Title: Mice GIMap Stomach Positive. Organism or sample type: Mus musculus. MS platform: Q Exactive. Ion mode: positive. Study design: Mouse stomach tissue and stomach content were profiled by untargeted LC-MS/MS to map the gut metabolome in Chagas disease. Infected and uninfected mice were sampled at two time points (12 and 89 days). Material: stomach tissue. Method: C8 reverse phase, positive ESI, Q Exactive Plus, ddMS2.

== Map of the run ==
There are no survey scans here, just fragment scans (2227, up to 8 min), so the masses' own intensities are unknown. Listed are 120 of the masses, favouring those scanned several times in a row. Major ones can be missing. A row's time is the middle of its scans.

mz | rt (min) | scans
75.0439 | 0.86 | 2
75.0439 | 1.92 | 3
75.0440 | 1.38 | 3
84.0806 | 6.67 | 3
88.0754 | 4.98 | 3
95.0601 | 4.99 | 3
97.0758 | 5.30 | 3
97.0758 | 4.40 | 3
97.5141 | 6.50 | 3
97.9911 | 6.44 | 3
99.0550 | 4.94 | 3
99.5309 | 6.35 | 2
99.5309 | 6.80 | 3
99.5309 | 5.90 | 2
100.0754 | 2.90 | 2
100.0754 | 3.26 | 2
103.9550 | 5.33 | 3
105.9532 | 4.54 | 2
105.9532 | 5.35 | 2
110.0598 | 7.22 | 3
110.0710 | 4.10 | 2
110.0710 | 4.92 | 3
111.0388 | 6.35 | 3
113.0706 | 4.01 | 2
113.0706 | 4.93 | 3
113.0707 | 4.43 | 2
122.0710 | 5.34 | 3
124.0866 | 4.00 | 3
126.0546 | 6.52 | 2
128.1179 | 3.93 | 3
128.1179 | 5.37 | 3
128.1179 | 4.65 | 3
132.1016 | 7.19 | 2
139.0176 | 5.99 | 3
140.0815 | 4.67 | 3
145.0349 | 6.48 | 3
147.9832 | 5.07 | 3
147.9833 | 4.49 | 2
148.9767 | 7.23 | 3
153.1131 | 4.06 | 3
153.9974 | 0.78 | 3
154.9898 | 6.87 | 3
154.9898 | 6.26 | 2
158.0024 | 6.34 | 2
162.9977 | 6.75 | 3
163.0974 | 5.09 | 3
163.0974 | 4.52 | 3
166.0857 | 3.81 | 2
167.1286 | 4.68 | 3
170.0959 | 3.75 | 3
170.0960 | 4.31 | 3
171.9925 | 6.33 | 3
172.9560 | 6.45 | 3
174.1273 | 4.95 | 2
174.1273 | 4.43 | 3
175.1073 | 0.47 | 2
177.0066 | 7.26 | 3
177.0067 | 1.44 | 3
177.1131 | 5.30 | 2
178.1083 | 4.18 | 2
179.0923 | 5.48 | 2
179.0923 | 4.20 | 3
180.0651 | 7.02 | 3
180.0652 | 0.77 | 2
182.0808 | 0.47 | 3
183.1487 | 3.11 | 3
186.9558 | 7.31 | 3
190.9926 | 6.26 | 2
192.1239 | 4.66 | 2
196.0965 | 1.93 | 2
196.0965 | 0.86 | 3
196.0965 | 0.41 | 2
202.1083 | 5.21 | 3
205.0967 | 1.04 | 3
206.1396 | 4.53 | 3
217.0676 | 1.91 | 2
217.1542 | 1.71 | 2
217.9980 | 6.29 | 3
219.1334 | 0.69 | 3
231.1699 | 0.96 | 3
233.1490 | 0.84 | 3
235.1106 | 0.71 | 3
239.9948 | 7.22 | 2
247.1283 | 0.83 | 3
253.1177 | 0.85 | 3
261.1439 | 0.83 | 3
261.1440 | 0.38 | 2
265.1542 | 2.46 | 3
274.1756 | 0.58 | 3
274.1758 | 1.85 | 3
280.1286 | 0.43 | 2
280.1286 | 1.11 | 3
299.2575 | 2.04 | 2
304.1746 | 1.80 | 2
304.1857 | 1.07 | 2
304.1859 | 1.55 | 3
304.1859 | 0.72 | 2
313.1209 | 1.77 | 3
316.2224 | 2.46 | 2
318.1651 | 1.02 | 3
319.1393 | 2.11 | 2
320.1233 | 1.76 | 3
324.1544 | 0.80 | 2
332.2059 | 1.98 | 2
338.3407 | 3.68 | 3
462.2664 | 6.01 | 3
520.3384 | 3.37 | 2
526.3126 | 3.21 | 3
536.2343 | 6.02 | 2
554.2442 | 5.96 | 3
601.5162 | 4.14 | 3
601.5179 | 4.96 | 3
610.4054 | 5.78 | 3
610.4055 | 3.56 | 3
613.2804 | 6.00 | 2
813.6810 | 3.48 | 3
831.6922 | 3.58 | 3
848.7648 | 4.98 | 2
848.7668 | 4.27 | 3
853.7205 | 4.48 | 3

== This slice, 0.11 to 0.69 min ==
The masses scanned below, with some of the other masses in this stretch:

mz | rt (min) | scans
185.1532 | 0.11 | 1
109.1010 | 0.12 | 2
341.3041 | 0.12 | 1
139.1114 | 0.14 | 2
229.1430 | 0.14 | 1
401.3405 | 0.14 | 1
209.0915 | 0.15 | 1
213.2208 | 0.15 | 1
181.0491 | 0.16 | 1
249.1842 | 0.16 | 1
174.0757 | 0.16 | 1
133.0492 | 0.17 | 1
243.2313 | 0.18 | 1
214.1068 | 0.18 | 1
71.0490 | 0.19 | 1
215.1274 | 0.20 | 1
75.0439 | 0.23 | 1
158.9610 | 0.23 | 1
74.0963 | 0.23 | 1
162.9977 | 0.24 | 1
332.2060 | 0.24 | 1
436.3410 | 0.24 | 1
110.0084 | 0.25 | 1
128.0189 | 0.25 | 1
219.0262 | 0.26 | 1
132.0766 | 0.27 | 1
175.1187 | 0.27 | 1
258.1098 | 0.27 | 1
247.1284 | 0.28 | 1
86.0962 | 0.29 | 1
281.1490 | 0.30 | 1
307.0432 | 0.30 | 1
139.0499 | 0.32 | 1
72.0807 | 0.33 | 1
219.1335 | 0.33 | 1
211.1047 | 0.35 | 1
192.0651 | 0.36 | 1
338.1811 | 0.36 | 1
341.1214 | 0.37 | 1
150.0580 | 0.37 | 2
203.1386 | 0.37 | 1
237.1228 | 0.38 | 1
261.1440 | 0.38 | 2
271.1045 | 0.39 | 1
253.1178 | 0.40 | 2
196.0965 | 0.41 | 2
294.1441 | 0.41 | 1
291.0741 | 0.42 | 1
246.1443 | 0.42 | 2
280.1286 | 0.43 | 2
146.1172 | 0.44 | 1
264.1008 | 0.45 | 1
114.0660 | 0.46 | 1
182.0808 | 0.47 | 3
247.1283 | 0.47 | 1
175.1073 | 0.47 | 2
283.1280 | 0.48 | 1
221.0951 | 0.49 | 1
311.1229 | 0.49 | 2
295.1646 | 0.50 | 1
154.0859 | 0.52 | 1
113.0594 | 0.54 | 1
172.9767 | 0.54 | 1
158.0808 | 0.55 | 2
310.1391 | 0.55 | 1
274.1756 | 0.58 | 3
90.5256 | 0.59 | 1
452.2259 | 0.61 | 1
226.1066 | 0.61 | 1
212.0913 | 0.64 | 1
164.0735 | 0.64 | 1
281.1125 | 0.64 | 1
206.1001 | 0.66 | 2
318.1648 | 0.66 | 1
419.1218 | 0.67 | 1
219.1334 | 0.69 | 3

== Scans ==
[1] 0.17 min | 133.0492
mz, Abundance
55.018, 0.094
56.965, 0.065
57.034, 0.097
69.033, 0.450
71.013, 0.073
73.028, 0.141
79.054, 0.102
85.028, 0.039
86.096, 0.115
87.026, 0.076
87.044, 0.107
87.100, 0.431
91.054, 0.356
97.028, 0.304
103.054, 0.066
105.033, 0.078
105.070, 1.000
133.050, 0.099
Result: Precursor loses 2 H2O to 97.028, CH2O2 to 87.044, C2H4O2 to 73.028, CH2O2 + H2O to 69.033. By mass alone: 87.044 C4H7O2+, 79.054 C6H7+, 73.028 C3H5O2+, 71.013 C3H3O2+, 69.033 C4H5O+, 57.034 C3H5O+, 55.018 C3H3O+.

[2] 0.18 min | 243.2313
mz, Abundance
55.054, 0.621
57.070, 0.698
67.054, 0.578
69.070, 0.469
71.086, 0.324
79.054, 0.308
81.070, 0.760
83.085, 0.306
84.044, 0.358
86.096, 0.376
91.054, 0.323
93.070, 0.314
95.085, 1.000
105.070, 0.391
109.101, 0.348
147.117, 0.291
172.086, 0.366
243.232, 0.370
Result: By mass alone: 83.085 C6H11+, 71.086 C5H11+, 69.070 C5H9+, 57.070 C4H9+, 55.054 C4H7+.

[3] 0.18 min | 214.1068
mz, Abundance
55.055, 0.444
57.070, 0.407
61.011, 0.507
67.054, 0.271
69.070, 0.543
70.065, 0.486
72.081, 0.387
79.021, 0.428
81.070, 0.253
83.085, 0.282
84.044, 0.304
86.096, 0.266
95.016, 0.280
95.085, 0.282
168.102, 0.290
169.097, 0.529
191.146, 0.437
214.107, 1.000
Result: Ion formula C10H16NO4+; adduct and structure open. A better scan would help confirm this. Estimated probability 0.92.
Peak assignments: 214.107 precursor; 168.102 C9H14NO2+; 95.085 C7H11+; 86.096 C5H12N+; 84.044 C4H6NO+; 83.085 C6H11+; 81.070 C6H9+; 72.081 C4H10N+; 70.065 C4H8N+; 69.070 C5H9+; 67.054 C5H7+; 57.070 C4H9+; 55.055 C4H7+

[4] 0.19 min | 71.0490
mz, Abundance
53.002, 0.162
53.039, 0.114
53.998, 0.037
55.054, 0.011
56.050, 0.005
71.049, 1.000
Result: Ion C4H7O+, likely [M+H]+ of C4H6O; structure open.

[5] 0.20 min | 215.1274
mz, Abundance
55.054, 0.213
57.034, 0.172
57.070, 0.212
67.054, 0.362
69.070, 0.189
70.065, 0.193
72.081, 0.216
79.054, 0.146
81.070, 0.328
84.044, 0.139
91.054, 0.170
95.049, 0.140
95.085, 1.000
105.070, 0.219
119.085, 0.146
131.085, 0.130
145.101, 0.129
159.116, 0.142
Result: Precursor loses C6H10O4 to 69.070. By mass alone: 95.085 C7H11+, 95.049 C6H7O+, 81.070 C6H9+, 79.054 C6H7+, 72.081 C4H10N+, 70.065 C4H8N+, 69.070 C5H9+, 67.054 C5H7+, 57.070 C4H9+, 57.034 C3H5O+, 55.054 C4H7+. Possible markers: 70.065 (proline immonium).

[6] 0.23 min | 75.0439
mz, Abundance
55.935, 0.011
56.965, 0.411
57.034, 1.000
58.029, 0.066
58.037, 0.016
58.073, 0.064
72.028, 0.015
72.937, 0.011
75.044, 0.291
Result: Ion C3H7O2+, likely [M+H]+ of C3H6O2; structure open. Estimated probability 0.98.
Chance of each structure: 0.21 propionate, CCC(=O)O as [M+H]+; 0.13 Reuterin, O=CCCO as [M+H]+; 0.11 Hydroxyacetone, CC(=O)CO as [M+H]+; 0.05 Glycerol, OCC(O)CO as [M+H-H2O]+; 0.50 none of these
Peak assignments: 75.044 precursor; 57.034 C3H5O+

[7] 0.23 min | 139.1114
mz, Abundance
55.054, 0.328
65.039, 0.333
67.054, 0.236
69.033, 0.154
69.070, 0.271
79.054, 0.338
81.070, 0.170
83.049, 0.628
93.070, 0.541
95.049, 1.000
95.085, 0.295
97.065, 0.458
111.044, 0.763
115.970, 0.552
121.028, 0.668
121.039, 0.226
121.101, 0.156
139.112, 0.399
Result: Precursor loses H2O to 121.101, C3H6 to 97.065, C2H6O to 93.070, C4H8 to 83.049. By mass alone: 121.101 C9H13+, 97.065 C6H9O+, 95.085 C7H11+, 95.049 C6H7O+, 93.070 C7H9+, 83.049 C5H7O+, 81.070 C6H9+, 79.054 C6H7+, 69.070 C5H9+, 69.033 C4H5O+, 67.054 C5H7+, 65.039 C5H5+, 55.054 C4H7+.

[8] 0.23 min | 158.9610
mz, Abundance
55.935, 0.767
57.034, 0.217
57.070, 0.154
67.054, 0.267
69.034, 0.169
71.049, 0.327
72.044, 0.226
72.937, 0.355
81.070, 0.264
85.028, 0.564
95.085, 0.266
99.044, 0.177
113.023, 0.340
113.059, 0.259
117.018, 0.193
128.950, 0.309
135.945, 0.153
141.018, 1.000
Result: Reads as iron adduct ion (FeC3H5NO3+). A better scan would help confirm this. Estimated probability 0.95.

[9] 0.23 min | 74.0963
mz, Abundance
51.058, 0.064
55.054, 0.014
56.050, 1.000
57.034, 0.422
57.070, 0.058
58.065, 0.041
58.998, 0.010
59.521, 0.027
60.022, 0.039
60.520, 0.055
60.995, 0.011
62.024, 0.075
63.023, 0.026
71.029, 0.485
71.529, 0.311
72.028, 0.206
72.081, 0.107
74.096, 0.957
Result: Ion formula probably C4H12N+.

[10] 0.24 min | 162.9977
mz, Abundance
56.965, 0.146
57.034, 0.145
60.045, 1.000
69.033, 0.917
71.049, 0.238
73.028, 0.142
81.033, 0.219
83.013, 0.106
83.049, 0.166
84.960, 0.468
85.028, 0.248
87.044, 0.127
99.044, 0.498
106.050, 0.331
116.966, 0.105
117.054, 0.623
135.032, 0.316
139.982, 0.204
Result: Likely inorganic or metal-containing ion. A better scan would help confirm this. Estimated probability 0.78.

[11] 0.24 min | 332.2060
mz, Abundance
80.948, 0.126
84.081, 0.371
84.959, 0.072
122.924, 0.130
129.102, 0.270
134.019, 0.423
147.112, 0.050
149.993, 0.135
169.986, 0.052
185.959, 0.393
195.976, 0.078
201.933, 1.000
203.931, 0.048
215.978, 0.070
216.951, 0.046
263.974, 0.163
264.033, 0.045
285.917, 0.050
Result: By mass alone: 147.112 C6H15N2O2+, 129.102 C6H13N2O+, 84.081 C5H10N+. Possible markers: 84.081 (lysine or pipecolate immonium).

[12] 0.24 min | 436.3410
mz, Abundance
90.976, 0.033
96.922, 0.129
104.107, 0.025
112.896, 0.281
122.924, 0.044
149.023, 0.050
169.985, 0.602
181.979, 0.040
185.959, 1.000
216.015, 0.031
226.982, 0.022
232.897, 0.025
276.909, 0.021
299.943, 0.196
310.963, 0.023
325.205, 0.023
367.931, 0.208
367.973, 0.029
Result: Ion formula probably C26H46NO4+. A better scan would help confirm this. Much of the strong signal is not assigned to this ion.

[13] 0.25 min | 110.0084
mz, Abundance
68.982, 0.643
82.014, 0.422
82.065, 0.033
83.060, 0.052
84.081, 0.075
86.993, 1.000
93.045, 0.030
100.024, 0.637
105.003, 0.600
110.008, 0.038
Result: Reads as magnesium adduct ion (MgC3H4NO2+). Estimated probability 0.97.

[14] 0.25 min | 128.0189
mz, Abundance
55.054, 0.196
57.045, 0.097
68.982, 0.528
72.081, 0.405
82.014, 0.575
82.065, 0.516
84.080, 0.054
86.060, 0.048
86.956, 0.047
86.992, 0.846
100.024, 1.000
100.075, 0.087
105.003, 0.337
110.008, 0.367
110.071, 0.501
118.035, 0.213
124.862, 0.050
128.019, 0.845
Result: Reads as magnesium adduct ion (MgC3H6NO3+). A better scan would help confirm this. Estimated probability 0.85.

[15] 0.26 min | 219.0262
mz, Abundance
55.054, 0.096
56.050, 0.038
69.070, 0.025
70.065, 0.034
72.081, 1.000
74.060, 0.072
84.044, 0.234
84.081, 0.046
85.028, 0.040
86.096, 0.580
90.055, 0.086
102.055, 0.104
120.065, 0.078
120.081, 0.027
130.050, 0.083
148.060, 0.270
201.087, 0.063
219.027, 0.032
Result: By mass alone: 130.050 C5H8NO3+, 102.055 C4H8NO2+, 90.055 C3H8NO2+, 84.044 C4H6NO+, 74.060 C3H8NO+. Possible markers: 84.044 (glutamate or glutamine fragment).

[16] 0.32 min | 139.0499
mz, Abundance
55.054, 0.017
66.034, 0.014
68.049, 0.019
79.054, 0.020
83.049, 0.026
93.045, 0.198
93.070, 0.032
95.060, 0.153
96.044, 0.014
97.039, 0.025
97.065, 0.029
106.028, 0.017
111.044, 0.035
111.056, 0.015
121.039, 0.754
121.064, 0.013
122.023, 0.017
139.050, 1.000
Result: Neutral formula C6H6N2O2 ([M+H]+); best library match Urocanic acid, SMILES O=C(O)C=Cc1cnc[nH]1. Belongs to Azoles.
Peak assignments: 139.050 precursor; 121.039 C6H5N2O+; 97.039 C4H5N2O+; 95.060 C5H7N2+; 93.045 C5H5N2+; 68.049 C4H6N+; 66.034 C4H4N+

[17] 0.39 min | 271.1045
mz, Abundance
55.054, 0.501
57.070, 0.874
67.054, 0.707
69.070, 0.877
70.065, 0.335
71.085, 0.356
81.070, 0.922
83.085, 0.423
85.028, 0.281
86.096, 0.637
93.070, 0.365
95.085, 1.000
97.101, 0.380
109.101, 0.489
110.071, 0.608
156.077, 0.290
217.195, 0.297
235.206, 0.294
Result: By mass alone: 156.077 C6H10N3O2+, 110.071 C5H8N3+, 109.101 C8H13+, 97.101 C7H13+, 95.085 C7H11+, 93.070 C7H9+, 86.096 C5H12N+, 85.028 C4H5O2+, 83.085 C6H11+, 81.070 C6H9+, 71.085 C5H11+, 70.065 C4H8N+, 69.070 C5H9+, 67.054 C5H7+, 57.070 C4H9+, 55.054 C4H7+. Possible markers: 110.071 (histidine immonium), 86.096 (leucine or isoleucine immonium), 70.065 (proline immonium).

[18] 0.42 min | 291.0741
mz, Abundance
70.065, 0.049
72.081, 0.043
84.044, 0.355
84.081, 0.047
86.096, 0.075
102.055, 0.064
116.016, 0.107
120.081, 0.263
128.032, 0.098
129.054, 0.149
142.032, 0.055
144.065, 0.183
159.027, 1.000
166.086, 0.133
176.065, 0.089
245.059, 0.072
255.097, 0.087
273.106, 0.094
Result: By mass alone: 144.065 C6H10NO3+, 129.054 C6H9O3+, 120.081 C8H10N+, 102.055 C4H8NO2+, 86.096 C5H12N+, 84.044 C4H6NO+. Possible markers: 120.081 (phenylalanine immonium), 84.044 (glutamate or glutamine fragment).

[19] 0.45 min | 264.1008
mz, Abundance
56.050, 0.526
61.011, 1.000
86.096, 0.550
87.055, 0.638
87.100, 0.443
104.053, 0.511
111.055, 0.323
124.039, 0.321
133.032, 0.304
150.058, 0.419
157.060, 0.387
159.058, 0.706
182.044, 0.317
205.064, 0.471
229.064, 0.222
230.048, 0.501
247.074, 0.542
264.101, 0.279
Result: Ion C9H18N3O4S+, likely [M+H]+ of C9H17N3O4S; structure open. Estimated probability 0.98. Class: Carboxylic acids and derivatives.
Chance of each structure for C9H17N3O4S [M+H]+: 0.47 Asn-Met, CSCCC(NC(=O)C(N)CC(N)=O)C(=O)O; 0.53 none of these
Peak assignments: 264.101 precursor; 247.074 C9H15N2O4S+; 229.064 C9H13N2O3S+; 205.064 C7H13N2O3S+; 159.058 C6H11N2OS+; 157.060 C6H9N2O3+; 150.058 C5H12NO2S+; 133.032 C5H9O2S+; 124.039 C6H6NO2+; 111.055 C5H7N2O+; 104.053 C4H10NS+; 87.055 C3H7N2O+; 86.096 C5H12N+; 61.011 C2H5S+; 56.050 C3H6N+

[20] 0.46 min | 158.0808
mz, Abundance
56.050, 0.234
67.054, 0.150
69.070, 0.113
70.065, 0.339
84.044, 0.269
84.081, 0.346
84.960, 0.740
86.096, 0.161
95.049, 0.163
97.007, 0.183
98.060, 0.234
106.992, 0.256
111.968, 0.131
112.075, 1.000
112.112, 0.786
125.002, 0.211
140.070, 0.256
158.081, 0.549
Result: Ion formula probably C7H12NO3+. Estimated probability 0.89.
Peak assignments: 158.081 precursor; 140.070 C7H10NO2+; 112.075 C6H10NO+; 98.060 C5H8NO+; 95.049 C6H7O+; 86.096 C5H12N+; 84.081 C5H10N+; 84.044 C4H6NO+; 70.065 C4H8N+; 69.070 C5H9+; 67.054 C5H7+; 56.050 C3H6N+

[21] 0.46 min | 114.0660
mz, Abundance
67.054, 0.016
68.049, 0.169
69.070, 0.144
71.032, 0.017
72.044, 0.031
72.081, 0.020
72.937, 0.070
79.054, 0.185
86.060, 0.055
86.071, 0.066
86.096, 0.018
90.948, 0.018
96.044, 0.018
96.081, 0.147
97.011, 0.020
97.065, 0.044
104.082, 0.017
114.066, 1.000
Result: Ion formula C4H8N3O+; adduct and structure open.

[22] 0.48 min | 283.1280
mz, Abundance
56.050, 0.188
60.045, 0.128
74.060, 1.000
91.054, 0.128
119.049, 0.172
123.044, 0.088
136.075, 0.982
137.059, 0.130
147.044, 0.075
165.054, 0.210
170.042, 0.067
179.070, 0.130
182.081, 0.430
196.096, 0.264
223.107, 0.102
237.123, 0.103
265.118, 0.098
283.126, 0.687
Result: Level 3: related to the [M+H]+ ion of H-Thr-Phe-OH, CC(O)C(N)C(=O)NC(Cc1ccccc1)C(=O)O, with +O (+15.9949 Da). That gives C13H18N2O5 ([M+H]+). The formula is firmer than the structure.
Peak assignments: 283.126 precursor; 265.118 C13H17N2O4+; 237.123 C12H17N2O3+; 223.107 C11H15N2O3+; 182.081 C9H12NO3+; 179.070 C10H11O3+; 165.054 C9H9O3+; 147.044 C9H7O2+; 137.059 C8H9O2+; 136.075 C8H10NO+; 91.054 C7H7+; 74.060 C3H8NO+; 56.050 C3H6N+

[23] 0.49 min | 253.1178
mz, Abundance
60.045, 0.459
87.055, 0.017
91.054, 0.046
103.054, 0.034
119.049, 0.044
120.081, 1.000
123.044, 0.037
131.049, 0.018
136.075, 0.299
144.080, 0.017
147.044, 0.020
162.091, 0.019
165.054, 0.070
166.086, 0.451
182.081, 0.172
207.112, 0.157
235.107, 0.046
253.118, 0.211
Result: C12H16N2O4, [M+H]+: Ser-phe or an isomer (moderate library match). C(N)(CO)C(=O)NC(Cc1ccccc1)C(=O)O. Class: Organic acids and derivatives > Carboxylic acids and derivatives.
Peak assignments: 253.118 precursor; 235.107 C12H15N2O3+; 207.112 C11H15N2O2+; 166.086 C9H12NO2+; 162.091 C10H12NO+; 144.080 C10H10N+; 136.075 C8H10NO+; 131.049 C9H7O+; 120.081 C8H10N+; 87.055 C3H7N2O+; 60.045 C2H6NO+

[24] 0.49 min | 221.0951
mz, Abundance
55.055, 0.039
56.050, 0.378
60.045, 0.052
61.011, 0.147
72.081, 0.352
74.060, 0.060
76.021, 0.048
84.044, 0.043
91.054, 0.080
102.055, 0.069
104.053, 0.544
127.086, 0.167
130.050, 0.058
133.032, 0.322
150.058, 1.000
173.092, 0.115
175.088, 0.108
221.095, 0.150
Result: Ion formula C8H17N2O3S+; adduct and structure open. Estimated probability 1.00. Class: Carboxylic acids and derivatives.
Peak assignments: 221.095 precursor; 173.092 C7H13N2O3+; 150.058 C5H12NO2S+; 133.032 C5H9O2S+; 130.050 C5H8NO3+; 127.086 C6H11N2O+; 104.053 C4H10NS+; 102.055 C4H8NO2+; 91.054 C7H7+; 84.044 C4H6NO+; 76.021 C2H6NS+; 74.060 C3H8NO+; 72.081 C4H10N+; 61.011 C2H5S+; 60.045 C2H6NO+; 56.050 C3H6N+

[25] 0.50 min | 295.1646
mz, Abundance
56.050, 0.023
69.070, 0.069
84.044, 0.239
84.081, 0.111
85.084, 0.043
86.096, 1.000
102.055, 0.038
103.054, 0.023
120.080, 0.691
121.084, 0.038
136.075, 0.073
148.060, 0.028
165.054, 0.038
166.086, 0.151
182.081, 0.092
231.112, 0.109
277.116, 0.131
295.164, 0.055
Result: [M+H]+ of C15H22N2O4; a weak lead is H-Leu-Tyr-OH, CC(C)CC(N)C(=O)NC(Cc1ccc(O)cc1)C(=O)O or something close to it. Estimated probability 0.55. Class: Carboxylic acids and derivatives.
Peak assignments: 295.164 precursor; 231.112 C13H15N2O2+; 182.081 C9H12NO3+; 166.086 C9H12NO2+; 136.075 C8H10NO+; 120.080 C8H10N+; 86.096 C5H12N+; 84.081 C5H10N+; 84.044 C4H6NO+; 69.070 C5H9+

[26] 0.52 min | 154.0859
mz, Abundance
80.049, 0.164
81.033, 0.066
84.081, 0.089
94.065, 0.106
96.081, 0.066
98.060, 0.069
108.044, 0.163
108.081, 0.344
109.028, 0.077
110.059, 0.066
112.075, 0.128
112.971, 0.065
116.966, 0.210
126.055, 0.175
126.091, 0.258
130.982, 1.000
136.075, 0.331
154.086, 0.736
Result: Ion formula C8H12NO2+; adduct and structure open. Estimated probability 0.99.
Chance of each structure for C8H13NO3 [M+H-H2O]+: 0.10 4-oxo-4-pyrrolidin-2-ylbutanoic acid, O=C(O)CCC(=O)C1CCCN1; 0.90 none of these
Peak assignments: 154.086 precursor; 136.075 C8H10NO+; 126.091 C7H12NO+; 126.055 C6H8NO2+; 112.075 C6H10NO+; 110.059 C6H8NO+; 109.028 C6H5O2+; 108.081 C7H10N+; 108.044 C6H6NO+; 98.060 C5H8NO+; 96.081 C6H10N+; 94.065 C6H8N+; 84.081 C5H10N+; 81.033 C5H5O+; 80.049 C5H6N+

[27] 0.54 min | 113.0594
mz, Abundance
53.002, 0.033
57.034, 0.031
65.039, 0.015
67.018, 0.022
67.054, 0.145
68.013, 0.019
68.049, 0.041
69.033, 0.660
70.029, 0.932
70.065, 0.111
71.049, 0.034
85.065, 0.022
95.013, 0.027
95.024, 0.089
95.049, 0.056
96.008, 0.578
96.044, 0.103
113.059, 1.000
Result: Precursor loses CH2O2 to 67.054. By mass alone: 95.049 C6H7O+, 70.029 C3H4NO+, 69.033 C4H5O+, 67.054 C5H7+.

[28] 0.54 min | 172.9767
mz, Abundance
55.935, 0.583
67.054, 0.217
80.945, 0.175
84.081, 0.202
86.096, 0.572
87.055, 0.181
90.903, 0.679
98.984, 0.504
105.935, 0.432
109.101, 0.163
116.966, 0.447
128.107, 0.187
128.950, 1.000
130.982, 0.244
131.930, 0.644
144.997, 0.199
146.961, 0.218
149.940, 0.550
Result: Likely inorganic or metal-containing ion. Estimated probability 0.80.

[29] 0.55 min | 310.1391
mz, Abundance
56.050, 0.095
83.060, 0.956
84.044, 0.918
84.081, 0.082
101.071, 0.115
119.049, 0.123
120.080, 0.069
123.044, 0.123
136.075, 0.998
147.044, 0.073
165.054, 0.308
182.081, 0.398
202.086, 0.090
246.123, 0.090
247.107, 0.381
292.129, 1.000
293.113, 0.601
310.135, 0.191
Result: Likely Gln-Tyr, NC(=O)CCC(N)C(=O)NC(Cc1ccc(O)cc1)C(=O)O or a close isomer (C14H19N3O5, [M+H]+). Estimated probability 0.71. Class: Carboxylic acids and derivatives.
Peak assignments: 293.113 C14H17N2O5+; 292.129 C14H18N3O4+; 247.107 C13H15N2O3+; 246.123 C13H16N3O2+; 202.086 C12H12NO2+; 182.081 C9H12NO3+; 165.054 C9H9O3+; 147.044 C9H7O2+; 136.075 C8H10NO+; 123.044 C7H7O2+; 120.080 C8H10N+; 119.049 C8H7O+; 101.071 C4H9N2O+; 84.081 C5H10N+; 84.044 C4H6NO+; 83.060 C4H7N2+; 56.050 C3H6N+

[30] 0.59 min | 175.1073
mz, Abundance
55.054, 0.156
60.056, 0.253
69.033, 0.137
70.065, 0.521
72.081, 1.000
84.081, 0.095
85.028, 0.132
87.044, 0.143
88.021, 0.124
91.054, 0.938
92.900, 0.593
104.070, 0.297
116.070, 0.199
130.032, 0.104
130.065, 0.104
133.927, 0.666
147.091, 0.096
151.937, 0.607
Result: Ion formula probably C7H15N2O3+.

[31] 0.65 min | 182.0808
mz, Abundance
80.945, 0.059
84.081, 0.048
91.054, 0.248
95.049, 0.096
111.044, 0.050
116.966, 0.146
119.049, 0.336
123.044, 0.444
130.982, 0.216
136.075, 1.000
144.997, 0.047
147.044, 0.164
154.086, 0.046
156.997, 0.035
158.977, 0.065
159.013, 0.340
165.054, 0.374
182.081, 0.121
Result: Ion formula C9H12NO3+; adduct and structure open. Estimated probability 1.00. Class: Carboxylic acids and derivatives. Possibly formed in the source.
Peak assignments: 182.081 precursor; 165.054 C9H9O3+; 154.086 C8H12NO2+; 147.044 C9H7O2+; 136.075 C8H10NO+; 123.044 C7H7O2+; 119.049 C8H7O+; 111.044 C6H7O2+; 95.049 C6H7O+; 91.054 C7H7+; 84.081 C5H10N+

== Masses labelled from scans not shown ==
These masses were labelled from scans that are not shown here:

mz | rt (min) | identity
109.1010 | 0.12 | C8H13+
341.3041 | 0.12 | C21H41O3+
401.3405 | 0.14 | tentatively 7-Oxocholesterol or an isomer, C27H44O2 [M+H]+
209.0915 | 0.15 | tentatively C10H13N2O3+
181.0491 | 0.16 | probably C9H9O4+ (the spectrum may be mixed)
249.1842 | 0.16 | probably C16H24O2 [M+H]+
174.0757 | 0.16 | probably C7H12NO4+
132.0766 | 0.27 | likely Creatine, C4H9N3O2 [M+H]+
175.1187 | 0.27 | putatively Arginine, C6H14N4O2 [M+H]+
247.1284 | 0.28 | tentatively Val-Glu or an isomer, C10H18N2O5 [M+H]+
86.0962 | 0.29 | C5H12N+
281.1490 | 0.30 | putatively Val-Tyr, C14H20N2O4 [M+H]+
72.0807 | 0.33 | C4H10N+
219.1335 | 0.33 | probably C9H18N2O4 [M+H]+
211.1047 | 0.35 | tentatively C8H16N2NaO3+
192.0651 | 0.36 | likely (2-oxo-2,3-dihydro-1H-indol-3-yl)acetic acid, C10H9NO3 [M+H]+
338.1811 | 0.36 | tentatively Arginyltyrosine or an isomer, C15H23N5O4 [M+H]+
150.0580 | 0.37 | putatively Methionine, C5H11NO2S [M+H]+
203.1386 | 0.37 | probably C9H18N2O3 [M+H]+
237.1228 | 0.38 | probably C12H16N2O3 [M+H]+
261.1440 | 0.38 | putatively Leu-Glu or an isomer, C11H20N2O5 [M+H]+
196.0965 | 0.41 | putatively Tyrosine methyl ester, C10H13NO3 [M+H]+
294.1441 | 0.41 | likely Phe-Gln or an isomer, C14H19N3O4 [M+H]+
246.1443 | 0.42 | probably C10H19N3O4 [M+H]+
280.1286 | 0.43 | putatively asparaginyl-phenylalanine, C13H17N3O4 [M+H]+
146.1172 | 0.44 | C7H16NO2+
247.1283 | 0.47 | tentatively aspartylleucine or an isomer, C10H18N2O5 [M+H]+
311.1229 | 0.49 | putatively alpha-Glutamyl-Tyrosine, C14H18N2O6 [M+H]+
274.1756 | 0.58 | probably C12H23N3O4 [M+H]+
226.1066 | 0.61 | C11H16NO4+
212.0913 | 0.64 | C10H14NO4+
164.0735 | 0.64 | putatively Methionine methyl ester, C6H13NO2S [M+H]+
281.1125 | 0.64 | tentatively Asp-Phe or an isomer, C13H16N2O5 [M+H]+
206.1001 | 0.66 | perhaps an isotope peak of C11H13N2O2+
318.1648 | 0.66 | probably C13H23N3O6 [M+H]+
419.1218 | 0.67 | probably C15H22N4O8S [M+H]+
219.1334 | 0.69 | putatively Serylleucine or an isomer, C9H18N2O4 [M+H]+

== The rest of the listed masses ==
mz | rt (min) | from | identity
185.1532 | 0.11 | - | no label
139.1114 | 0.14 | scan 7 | no label
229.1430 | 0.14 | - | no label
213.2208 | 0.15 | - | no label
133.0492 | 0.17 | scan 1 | no label
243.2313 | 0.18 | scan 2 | no label
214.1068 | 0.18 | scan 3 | probably C10H16NO4+
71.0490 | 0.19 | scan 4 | probably C4H6O [M+H]+
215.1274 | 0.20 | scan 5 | no label
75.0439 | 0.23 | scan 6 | probably C3H6O2 [M+H]+
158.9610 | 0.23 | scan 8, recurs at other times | probably an iron adduct ion (perhaps background, or a peak's tail)
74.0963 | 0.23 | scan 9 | tentatively C4H12N+
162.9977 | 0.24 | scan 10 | probably an inorganic or metal-containing ion
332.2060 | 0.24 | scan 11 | no label
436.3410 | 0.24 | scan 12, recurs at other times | tentatively C26H46NO4+ (the spectrum may be mixed) (perhaps background, or a peak's tail)
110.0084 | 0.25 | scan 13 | probably a magnesium adduct ion
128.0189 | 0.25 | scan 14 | probably a magnesium adduct ion
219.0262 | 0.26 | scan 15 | no label
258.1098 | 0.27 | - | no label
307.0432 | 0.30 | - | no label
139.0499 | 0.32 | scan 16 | putatively Urocanic acid, C6H6N2O2 [M+H]+
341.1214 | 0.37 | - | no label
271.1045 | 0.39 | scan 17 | no label
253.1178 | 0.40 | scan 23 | tentatively Ser-phe or an isomer, C12H16N2O4 [M+H]+
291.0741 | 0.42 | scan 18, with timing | probably [M+K]+ of the molecule that gives 253.1178 (tentatively Ser-phe or an isomer)
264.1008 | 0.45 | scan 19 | probably C9H17N3O4S [M+H]+
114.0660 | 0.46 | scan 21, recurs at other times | probably C4H8N3O+ (perhaps background, or a peak's tail)
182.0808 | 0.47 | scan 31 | C9H12NO3+
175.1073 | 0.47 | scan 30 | tentatively C7H15N2O3+
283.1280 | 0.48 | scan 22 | probably C13H18N2O5 [M+H]+
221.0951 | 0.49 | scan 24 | C8H17N2O3S+
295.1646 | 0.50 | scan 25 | tentatively H-Leu-Tyr-OH or an isomer, C15H22N2O4 [M+H]+
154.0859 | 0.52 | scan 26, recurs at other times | C8H12NO2+ (perhaps background, or a peak's tail)
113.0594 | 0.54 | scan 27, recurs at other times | no label (perhaps background, or a peak's tail)
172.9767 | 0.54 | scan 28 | probably an inorganic or metal-containing ion
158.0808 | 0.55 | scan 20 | tentatively C7H12NO3+
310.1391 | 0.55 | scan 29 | likely Gln-Tyr or an isomer, C14H19N3O5 [M+H]+
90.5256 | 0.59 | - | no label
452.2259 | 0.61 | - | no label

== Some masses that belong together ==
- At 0.40 min, 2 masses probably come from one molecule, tentatively Ser-phe or an isomer (C12H16N2O4): 253.1178 [M+H]+ and 291.0741 [M+K]+.